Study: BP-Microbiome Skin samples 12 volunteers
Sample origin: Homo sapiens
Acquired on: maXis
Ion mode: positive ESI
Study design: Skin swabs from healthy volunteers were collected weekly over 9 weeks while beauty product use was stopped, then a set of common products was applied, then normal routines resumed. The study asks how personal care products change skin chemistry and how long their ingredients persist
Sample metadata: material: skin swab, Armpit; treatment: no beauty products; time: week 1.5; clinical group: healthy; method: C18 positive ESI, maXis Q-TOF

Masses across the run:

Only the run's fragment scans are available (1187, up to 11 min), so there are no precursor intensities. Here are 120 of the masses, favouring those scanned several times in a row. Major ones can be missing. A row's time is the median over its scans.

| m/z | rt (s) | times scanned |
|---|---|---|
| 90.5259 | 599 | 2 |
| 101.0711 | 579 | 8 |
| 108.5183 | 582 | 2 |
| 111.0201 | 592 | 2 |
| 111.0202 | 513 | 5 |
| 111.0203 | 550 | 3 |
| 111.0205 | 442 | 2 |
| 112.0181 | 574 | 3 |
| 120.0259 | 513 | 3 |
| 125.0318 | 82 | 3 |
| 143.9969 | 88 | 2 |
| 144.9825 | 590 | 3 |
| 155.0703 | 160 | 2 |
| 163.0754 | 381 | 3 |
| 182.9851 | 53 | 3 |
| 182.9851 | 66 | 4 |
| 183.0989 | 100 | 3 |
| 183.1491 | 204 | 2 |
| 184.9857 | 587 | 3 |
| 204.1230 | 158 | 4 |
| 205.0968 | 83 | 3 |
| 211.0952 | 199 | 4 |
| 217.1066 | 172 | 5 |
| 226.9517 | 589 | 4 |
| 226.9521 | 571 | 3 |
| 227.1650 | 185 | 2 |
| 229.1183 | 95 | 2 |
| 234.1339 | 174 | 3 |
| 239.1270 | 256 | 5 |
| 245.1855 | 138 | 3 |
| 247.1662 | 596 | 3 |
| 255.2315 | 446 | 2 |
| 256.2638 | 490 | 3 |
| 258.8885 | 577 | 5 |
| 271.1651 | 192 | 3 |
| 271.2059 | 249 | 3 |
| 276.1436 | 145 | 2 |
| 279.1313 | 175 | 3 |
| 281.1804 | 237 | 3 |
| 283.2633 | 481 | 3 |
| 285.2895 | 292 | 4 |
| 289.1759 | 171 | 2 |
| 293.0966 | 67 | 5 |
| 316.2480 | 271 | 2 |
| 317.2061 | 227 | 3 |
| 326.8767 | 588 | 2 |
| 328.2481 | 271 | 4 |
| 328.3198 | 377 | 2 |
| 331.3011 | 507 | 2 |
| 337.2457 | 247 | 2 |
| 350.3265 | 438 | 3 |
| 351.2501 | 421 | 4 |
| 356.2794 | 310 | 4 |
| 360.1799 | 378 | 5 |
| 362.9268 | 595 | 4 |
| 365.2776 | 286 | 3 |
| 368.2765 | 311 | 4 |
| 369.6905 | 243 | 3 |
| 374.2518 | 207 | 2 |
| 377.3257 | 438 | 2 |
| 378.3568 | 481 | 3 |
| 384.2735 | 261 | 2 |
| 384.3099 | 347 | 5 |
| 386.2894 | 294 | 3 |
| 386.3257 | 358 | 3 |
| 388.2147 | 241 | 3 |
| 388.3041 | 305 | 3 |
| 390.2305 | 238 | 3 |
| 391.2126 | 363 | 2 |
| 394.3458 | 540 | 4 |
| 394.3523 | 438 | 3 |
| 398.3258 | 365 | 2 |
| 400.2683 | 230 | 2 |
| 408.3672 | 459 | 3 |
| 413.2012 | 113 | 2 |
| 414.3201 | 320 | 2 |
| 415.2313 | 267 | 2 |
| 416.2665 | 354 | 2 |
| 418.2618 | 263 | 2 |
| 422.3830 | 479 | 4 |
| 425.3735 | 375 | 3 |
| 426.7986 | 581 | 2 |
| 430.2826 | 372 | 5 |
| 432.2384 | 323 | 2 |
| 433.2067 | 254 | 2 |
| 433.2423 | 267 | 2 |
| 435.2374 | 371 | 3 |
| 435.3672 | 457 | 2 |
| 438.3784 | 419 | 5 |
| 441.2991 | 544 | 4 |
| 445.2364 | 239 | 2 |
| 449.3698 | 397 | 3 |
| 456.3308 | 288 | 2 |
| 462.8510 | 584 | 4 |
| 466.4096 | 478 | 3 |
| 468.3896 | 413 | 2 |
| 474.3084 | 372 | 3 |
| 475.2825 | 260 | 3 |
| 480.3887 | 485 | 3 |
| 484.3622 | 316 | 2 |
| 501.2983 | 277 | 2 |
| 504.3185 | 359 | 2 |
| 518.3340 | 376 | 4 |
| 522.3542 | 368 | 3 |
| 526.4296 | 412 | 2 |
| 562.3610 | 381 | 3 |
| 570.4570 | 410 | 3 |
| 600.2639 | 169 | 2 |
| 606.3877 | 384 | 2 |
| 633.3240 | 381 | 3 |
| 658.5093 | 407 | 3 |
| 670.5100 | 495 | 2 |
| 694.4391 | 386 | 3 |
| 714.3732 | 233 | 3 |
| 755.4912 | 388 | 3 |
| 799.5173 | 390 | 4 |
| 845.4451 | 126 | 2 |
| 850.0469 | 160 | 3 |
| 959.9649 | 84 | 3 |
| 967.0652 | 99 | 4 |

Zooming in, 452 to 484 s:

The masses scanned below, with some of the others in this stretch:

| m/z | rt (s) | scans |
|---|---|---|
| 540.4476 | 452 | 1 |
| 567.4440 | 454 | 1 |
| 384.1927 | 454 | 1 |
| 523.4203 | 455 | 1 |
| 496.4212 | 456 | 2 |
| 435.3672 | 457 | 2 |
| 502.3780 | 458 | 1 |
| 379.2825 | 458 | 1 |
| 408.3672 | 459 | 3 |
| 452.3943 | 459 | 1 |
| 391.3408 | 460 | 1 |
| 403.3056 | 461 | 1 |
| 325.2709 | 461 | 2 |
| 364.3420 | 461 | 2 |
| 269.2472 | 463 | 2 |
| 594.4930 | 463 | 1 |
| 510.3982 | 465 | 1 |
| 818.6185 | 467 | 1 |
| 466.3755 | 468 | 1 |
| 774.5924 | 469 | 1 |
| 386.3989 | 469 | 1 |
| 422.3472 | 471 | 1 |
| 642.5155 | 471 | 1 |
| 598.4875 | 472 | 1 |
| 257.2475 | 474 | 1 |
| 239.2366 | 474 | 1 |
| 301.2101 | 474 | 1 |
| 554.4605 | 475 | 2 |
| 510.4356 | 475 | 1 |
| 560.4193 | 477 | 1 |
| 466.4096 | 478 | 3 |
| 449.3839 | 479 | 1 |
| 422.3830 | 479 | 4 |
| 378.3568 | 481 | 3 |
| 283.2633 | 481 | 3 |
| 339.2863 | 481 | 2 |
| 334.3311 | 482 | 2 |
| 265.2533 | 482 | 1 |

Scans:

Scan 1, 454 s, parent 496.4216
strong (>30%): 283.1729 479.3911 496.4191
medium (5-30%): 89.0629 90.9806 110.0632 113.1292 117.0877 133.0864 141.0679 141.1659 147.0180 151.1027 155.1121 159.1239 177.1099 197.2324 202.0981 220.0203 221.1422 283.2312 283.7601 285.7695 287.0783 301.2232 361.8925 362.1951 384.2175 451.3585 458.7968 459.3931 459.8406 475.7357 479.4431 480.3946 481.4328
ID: C26H58NO7+; most likely C26H54O7 as [M+NH4]+. No structure assigned.
Candidates for C26H54O7 [M+NH4]+, with the chance of each:
  3,6,9,12,15,18-Hexaoxadotriacontan-1-ol, CCCCCCCCCCCCCCOCCOCCOCCOCCOCCOCCO (45%)
  none of these (55%)
Peak formulas, by exact mass:
  496.4191 = C26H58NO7+ (precursor)
  479.3911 = C26H55O7+ loss of NH3
  451.3585 = C24H51O7+ loss of C2H7N
  283.1729 = C12H27O7+

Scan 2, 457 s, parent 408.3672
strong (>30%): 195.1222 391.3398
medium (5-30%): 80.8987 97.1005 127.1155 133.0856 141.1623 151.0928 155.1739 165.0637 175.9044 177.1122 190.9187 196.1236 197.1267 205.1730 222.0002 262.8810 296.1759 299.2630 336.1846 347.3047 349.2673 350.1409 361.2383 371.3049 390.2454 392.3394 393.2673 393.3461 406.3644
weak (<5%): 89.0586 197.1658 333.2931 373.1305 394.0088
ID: Best ion formula, uncertain: C22H50NO5+.
Candidates for C22H46O5 [M+NH4]+, with the chance of each:
  2-[2-[2-(2-tetradecoxyethoxy)ethoxy]ethoxy]ethanol, CCCCCCCCCCCCCCOCCOCCOCCOCCO (38%)
  none of these (62%)
Peak formulas, by exact mass:
  392.3394 = C21H46NO5+ loss of CH4
  391.3398 = C22H47O5+ loss of NH3
  195.1222 = C8H19O5+
  141.1623 = C10H21+
  97.1005 = C7H13+

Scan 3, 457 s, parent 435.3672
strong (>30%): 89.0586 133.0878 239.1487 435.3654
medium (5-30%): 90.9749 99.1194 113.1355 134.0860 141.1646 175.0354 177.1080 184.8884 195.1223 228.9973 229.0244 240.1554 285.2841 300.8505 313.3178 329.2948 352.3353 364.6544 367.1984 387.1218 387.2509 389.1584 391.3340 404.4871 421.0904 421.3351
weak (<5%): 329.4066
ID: C24H51O6+; most likely C24H50O6 as [M+H]+. No structure assigned. Much of the strong signal is not assigned to this ion.

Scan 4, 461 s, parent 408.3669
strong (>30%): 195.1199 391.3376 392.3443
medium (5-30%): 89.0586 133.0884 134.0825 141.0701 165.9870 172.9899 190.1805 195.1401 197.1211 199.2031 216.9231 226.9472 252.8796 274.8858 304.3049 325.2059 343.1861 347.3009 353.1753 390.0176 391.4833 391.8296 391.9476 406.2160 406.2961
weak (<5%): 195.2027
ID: Best ion formula, uncertain: C22H50NO5+. A better scan would help confirm this. Much of the strong signal is not assigned to this ion.

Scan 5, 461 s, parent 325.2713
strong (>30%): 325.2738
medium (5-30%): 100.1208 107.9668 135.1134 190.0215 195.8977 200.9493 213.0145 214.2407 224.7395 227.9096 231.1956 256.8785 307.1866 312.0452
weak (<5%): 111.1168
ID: Best ion formula, uncertain: C20H37O3+. A better scan would help confirm this.

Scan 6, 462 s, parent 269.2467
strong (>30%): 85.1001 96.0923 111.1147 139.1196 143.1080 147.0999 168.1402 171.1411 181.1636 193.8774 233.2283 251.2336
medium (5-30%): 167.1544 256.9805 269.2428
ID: Best ion formula, uncertain: C17H33O2+. Much of the strong signal is not assigned to this ion.

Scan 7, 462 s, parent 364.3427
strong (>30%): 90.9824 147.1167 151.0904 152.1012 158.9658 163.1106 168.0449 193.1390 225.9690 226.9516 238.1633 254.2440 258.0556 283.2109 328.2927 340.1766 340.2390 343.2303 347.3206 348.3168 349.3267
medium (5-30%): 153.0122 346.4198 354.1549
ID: Best ion formula, uncertain: C20H46NO4+. A better scan would help confirm this. Much of the strong signal is not assigned to this ion.

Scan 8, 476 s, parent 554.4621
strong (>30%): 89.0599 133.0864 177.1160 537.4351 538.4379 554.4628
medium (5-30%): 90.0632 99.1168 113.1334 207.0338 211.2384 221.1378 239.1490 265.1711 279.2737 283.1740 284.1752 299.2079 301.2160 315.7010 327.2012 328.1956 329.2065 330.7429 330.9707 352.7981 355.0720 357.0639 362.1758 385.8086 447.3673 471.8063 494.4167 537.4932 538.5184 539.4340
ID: Best ion formula, uncertain: C29H64NO8+. This ion alone may not settle the call.
Peak formulas, by exact mass:
  554.4628 = C29H64NO8+ (precursor)
  537.4351 = C29H61O8+ loss of NH3
  328.1956 = C13H30NO8+
  327.2012 = C14H31O8+
  301.2160 = C20H29O2+
  283.1740 = C12H27O7+
  239.1490 = C10H23O6+
  113.1334 = C8H17+
  99.1168 = C7H15+

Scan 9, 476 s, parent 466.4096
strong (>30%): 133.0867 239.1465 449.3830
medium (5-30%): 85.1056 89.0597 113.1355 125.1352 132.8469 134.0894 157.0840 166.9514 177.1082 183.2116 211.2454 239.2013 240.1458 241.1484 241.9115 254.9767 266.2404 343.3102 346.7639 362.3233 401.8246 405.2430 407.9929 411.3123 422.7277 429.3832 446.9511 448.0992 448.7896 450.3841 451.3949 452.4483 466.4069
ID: Best ion formula, uncertain: C25H56NO6+. This ion alone may not settle the call.
Peak formulas, by exact mass:
  466.4069 = C25H56NO6+ (precursor)
  449.3830 = C25H53O6+ loss of NH3
  362.3233 = C20H44NO4+
  240.1458 = C9H22NO6+
  239.2013 = C15H27O2+
  239.1465 = C10H23O6+
  183.2116 = C13H27+

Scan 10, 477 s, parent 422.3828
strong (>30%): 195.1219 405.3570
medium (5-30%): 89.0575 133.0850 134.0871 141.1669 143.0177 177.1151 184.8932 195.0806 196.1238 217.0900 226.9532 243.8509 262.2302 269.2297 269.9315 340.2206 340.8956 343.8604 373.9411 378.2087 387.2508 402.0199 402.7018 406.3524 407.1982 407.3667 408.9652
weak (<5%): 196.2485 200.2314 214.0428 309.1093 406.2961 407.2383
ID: Best ion formula, uncertain: C23H52NO5+.
Peak formulas, by exact mass:
  406.3524 = C22H48NO5+ loss of CH4
  405.3570 = C23H49O5+ loss of NH3
  195.1219 = C8H19O5+

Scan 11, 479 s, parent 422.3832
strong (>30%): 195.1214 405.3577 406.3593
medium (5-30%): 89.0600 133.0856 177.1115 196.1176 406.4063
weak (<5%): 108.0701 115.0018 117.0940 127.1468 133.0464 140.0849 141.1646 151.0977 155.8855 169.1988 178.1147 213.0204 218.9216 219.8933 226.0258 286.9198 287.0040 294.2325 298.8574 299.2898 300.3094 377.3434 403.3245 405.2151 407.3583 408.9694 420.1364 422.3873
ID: Best ion formula, uncertain: C23H52NO5+. A better scan would help confirm this.
Candidates for C23H48O5 [M+NH4]+, with the chance of each:
  2-[2-[2-(2-pentadecoxyethoxy)ethoxy]ethoxy]ethanol, CCCCCCCCCCCCCCCOCCOCCOCCOCCO (24%)
  none of these (76%)
Peak formulas, by exact mass:
  422.3873 = C23H52NO5+ (precursor)
  405.3577 = C23H49O5+ loss of NH3
  196.1176 = C7H18NO5+
  195.1214 = C8H19O5+

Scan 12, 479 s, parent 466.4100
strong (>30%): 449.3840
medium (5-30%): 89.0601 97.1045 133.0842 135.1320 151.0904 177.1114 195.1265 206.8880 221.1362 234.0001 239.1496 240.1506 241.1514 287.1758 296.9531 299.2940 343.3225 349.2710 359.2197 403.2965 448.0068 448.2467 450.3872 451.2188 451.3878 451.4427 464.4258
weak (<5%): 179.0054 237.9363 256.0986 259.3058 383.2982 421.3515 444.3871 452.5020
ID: [M+NH4]+ of C25H52O6; a weak lead is CCCCCCCCCCCCCCCOCCOCCOCCOCCOCCO or something close to it. Class: Organooxygen compounds. A better scan would help confirm this.
Peak formulas, by exact mass:
  449.3840 = C25H53O6+ loss of NH3
  421.3515 = C23H49O6+ loss of C2H7N
  239.1496 = C10H23O6+

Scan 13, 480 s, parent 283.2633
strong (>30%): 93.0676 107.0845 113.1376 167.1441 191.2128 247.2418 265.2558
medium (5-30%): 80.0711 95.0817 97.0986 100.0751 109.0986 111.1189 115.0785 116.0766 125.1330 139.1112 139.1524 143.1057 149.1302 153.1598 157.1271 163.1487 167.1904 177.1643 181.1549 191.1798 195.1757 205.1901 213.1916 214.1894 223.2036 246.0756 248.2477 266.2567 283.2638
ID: Composition C18H35O2+; not identified further. Much of the strong signal is not assigned to this ion.

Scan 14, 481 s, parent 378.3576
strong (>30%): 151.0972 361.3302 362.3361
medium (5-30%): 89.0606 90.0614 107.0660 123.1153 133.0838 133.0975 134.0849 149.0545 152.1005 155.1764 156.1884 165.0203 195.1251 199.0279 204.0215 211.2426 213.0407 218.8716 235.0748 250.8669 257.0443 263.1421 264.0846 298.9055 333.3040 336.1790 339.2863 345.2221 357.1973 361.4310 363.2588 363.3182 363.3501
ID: Best ion formula, uncertain: C21H48NO4+. A better scan would help confirm this.
Candidates for C21H44O4 [M+NH4]+, with the chance of each:
  2-[2-(2-pentadecoxyethoxy)ethoxy]ethanol, CCCCCCCCCCCCCCCOCCOCCOCCO (28%)
  none of these (72%)
Peak formulas, by exact mass:
  361.3302 = C21H45O4+ loss of NH3
  151.0972 = C6H15O4+
  123.1153 = C9H15+

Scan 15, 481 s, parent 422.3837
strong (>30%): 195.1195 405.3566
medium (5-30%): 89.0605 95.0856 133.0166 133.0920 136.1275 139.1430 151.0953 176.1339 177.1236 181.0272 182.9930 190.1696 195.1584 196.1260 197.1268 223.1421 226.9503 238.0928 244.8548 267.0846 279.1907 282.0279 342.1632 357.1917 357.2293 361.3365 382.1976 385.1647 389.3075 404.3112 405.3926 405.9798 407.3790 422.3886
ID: Best ion formula, uncertain: C23H52NO5+. A better scan would help confirm this. Much of the strong signal is not assigned to this ion.

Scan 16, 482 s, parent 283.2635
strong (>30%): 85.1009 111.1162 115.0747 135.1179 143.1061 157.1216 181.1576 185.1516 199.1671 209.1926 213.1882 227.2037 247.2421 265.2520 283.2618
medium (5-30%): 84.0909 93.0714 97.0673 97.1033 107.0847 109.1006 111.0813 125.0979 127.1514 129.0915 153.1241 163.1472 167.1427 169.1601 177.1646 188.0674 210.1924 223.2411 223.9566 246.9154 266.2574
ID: [M+H]+ of FA 18:1, C18H34O2.

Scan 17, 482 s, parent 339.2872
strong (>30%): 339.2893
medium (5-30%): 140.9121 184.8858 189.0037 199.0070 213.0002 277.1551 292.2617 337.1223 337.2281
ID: Best ion formula, uncertain: C19H40NaO3+. This ion alone may not settle the call.

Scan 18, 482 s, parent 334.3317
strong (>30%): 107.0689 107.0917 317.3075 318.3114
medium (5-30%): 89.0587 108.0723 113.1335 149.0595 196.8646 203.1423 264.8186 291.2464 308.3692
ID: Best ion formula, uncertain: C19H44NO3+. A better scan would help confirm this.

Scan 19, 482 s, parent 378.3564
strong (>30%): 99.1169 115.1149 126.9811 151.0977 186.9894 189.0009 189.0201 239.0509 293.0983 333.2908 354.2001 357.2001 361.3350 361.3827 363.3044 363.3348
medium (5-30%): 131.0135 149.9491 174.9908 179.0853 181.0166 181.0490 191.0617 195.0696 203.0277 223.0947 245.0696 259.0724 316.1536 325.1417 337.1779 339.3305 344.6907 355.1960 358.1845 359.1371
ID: Best ion formula, uncertain: C21H48NO4+. A better scan would help confirm this. Much of the strong signal is not assigned to this ion.

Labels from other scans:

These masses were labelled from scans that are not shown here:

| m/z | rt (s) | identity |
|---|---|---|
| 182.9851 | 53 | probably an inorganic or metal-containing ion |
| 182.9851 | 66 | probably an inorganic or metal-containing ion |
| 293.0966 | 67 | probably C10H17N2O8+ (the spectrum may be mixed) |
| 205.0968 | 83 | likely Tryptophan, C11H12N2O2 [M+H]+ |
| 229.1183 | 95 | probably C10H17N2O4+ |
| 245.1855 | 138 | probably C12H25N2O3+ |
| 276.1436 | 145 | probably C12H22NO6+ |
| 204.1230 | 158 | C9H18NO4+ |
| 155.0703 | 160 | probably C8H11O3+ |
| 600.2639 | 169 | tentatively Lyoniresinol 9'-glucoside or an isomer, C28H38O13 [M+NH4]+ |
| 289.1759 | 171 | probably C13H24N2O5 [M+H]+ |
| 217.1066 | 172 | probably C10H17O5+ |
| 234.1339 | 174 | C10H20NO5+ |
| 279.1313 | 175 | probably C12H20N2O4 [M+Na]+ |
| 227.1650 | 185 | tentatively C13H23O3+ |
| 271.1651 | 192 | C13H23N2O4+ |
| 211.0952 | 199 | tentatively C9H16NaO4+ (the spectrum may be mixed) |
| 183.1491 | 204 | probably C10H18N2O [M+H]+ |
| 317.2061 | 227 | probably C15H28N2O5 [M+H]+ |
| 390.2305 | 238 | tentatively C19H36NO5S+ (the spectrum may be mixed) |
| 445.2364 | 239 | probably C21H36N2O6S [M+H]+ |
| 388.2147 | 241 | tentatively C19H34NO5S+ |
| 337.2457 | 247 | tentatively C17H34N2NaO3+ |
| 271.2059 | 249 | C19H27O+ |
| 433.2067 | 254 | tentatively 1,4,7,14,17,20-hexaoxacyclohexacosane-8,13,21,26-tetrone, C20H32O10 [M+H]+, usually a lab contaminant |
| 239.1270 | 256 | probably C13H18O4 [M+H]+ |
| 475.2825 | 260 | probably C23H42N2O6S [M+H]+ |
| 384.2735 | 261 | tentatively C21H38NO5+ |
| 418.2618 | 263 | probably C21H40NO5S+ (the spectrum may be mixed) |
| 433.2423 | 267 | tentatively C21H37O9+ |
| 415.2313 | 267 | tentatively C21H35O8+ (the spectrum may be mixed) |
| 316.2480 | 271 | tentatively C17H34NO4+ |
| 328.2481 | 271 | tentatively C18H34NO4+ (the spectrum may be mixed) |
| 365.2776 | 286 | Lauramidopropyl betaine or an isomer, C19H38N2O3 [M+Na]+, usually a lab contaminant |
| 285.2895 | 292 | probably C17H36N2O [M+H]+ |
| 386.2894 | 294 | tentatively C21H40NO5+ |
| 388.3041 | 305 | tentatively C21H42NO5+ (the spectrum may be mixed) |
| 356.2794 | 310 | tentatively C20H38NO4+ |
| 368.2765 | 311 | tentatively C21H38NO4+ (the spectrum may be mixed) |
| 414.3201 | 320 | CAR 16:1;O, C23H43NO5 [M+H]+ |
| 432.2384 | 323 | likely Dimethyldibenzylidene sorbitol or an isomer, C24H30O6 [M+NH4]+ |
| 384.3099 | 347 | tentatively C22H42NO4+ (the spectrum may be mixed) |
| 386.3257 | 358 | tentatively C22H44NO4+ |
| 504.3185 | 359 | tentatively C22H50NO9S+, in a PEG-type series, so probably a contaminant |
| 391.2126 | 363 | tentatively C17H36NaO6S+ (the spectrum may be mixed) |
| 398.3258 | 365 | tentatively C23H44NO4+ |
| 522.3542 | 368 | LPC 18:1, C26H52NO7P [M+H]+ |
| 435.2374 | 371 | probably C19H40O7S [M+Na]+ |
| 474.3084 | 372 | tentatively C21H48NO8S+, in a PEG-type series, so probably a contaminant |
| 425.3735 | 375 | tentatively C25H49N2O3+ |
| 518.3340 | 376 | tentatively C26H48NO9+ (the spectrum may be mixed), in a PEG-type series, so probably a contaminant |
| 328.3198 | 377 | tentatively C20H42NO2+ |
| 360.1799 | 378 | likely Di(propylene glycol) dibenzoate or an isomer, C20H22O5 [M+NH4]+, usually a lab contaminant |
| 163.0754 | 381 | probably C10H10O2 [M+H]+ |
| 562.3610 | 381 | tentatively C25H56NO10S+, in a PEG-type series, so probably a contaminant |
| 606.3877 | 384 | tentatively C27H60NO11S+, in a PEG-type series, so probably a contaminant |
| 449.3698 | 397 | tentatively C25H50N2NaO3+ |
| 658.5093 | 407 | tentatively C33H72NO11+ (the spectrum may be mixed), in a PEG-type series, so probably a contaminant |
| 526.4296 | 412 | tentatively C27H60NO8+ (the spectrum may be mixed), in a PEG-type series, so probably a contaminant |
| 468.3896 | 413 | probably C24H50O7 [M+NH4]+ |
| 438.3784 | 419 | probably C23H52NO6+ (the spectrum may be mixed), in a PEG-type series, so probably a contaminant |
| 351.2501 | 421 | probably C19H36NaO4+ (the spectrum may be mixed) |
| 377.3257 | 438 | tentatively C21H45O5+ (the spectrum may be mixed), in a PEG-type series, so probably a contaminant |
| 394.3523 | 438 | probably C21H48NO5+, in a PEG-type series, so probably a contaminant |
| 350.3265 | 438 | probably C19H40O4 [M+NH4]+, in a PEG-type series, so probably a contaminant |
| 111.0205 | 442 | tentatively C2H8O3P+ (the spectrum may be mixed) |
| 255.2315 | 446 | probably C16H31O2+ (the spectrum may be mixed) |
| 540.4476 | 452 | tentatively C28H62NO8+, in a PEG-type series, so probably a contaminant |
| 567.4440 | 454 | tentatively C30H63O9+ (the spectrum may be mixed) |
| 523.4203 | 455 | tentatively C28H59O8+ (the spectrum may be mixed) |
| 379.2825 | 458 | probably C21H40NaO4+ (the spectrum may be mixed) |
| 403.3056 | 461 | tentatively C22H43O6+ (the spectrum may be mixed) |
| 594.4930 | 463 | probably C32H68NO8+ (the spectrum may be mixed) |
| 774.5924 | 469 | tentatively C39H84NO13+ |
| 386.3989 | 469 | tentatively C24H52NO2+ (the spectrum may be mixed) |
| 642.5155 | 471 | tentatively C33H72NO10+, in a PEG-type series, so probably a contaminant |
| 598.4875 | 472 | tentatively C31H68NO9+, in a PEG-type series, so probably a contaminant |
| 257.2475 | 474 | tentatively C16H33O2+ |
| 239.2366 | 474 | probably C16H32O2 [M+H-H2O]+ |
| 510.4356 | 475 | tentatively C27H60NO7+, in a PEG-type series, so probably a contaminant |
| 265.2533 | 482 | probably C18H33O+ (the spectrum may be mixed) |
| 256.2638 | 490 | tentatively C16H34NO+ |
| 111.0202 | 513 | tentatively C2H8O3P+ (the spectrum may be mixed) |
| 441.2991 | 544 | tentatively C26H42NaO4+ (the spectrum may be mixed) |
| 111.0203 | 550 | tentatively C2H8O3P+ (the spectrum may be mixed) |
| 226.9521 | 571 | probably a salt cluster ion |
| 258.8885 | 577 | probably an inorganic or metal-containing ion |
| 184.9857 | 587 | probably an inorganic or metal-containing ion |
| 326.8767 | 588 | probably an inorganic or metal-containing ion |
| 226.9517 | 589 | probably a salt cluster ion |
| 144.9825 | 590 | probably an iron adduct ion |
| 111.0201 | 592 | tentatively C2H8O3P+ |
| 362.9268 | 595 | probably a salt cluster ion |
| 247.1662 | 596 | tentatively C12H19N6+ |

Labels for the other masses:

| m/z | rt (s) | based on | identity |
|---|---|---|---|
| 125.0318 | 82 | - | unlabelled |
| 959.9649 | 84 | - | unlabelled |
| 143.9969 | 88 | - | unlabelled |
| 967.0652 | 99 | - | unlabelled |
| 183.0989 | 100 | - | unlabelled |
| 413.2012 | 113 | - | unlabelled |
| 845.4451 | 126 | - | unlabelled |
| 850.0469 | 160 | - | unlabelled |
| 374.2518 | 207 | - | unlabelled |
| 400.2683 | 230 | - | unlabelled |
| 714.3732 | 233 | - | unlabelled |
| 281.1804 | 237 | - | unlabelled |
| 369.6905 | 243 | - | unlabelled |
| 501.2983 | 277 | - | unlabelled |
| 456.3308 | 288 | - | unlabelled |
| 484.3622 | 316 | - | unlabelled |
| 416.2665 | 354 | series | probably a PEG-type polymer or detergent, in a series 44.026 Da apart in neutral mass |
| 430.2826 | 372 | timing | probably [M+NH4]+ of the molecule that gives 435.2374 (C19H40O7S) |
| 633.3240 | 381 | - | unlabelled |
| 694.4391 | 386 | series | probably a PEG-type polymer or detergent, in a series 44.026 Da apart in neutral mass |
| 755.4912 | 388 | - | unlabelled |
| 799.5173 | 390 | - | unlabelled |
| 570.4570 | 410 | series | probably a PEG-type polymer or detergent, in a series 44.026 Da apart in neutral mass |
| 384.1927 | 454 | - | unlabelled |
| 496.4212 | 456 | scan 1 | probably C26H54O7 [M+NH4]+, in a PEG-type series, so probably a contaminant |
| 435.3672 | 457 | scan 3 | probably C24H50O6 [M+H]+ (the spectrum may be mixed) |
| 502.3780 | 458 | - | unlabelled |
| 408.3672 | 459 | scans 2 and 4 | tentatively C22H50NO5+, in a PEG-type series, so probably a contaminant |
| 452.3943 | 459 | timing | probably [M+NH4]+ of the molecule that gives 435.3672 (C24H50O6) |
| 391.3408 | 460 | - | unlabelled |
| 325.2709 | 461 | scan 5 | tentatively C20H37O3+ |
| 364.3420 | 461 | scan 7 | tentatively C20H46NO4+ (the spectrum may be mixed), in a PEG-type series, so probably a contaminant |
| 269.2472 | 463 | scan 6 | tentatively C17H33O2+ (the spectrum may be mixed) |
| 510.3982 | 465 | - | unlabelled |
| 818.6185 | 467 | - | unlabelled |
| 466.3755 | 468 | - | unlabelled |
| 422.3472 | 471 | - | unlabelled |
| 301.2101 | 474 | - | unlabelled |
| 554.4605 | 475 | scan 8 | tentatively C29H64NO8+, in a PEG-type series, so probably a contaminant |
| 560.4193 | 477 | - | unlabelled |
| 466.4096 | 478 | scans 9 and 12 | tentatively CCCCCCCCCCCCCCCOCCOCCOCCOCCOCCO or an isomer, C25H52O6 [M+NH4]+, usually a lab contaminant |
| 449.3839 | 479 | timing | probably [M+H]+ of the molecule that gives 466.4096 (tentatively CCCCCCCCCCCCCCCOCCOCCOCCOCCOCCO or an isomer), usually a lab contaminant |
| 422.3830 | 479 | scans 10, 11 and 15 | tentatively C23H52NO5+, in a PEG-type series, so probably a contaminant |
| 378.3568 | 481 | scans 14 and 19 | tentatively C21H48NO4+, in a PEG-type series, so probably a contaminant |
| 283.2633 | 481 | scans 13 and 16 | likely FA 18:1, C18H34O2 [M+H]+ |
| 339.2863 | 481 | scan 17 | tentatively C19H40NaO3+ |
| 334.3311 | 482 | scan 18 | tentatively C19H44NO3+, in a PEG-type series, so probably a contaminant |
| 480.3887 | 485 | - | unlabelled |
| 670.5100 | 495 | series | probably a PEG-type polymer or detergent, in a series 44.026 Da apart in neutral mass |
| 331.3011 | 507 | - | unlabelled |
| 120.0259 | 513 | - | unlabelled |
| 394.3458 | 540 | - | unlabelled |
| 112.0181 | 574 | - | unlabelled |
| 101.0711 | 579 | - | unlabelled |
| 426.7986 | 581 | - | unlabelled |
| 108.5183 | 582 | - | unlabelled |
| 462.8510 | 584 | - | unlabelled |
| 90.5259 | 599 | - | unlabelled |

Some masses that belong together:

- At 371 s, 2 masses probably come from one molecule, C19H40O7S: 435.2374 [M+Na]+ and 430.2826 [M+NH4]+.
- At 457 s, 2 masses probably come from one molecule, C24H50O6: 435.3672 [M+H]+ and 452.3943 [M+NH4]+.
- At 478 s, 2 masses probably come from one molecule, tentatively CCCCCCCCCCCCCCCOCCOCCOCCOCCOCCO or an isomer (C25H52O6), usually a lab contaminant: 466.4096 [M+NH4]+ and 449.3839 [M+H]+.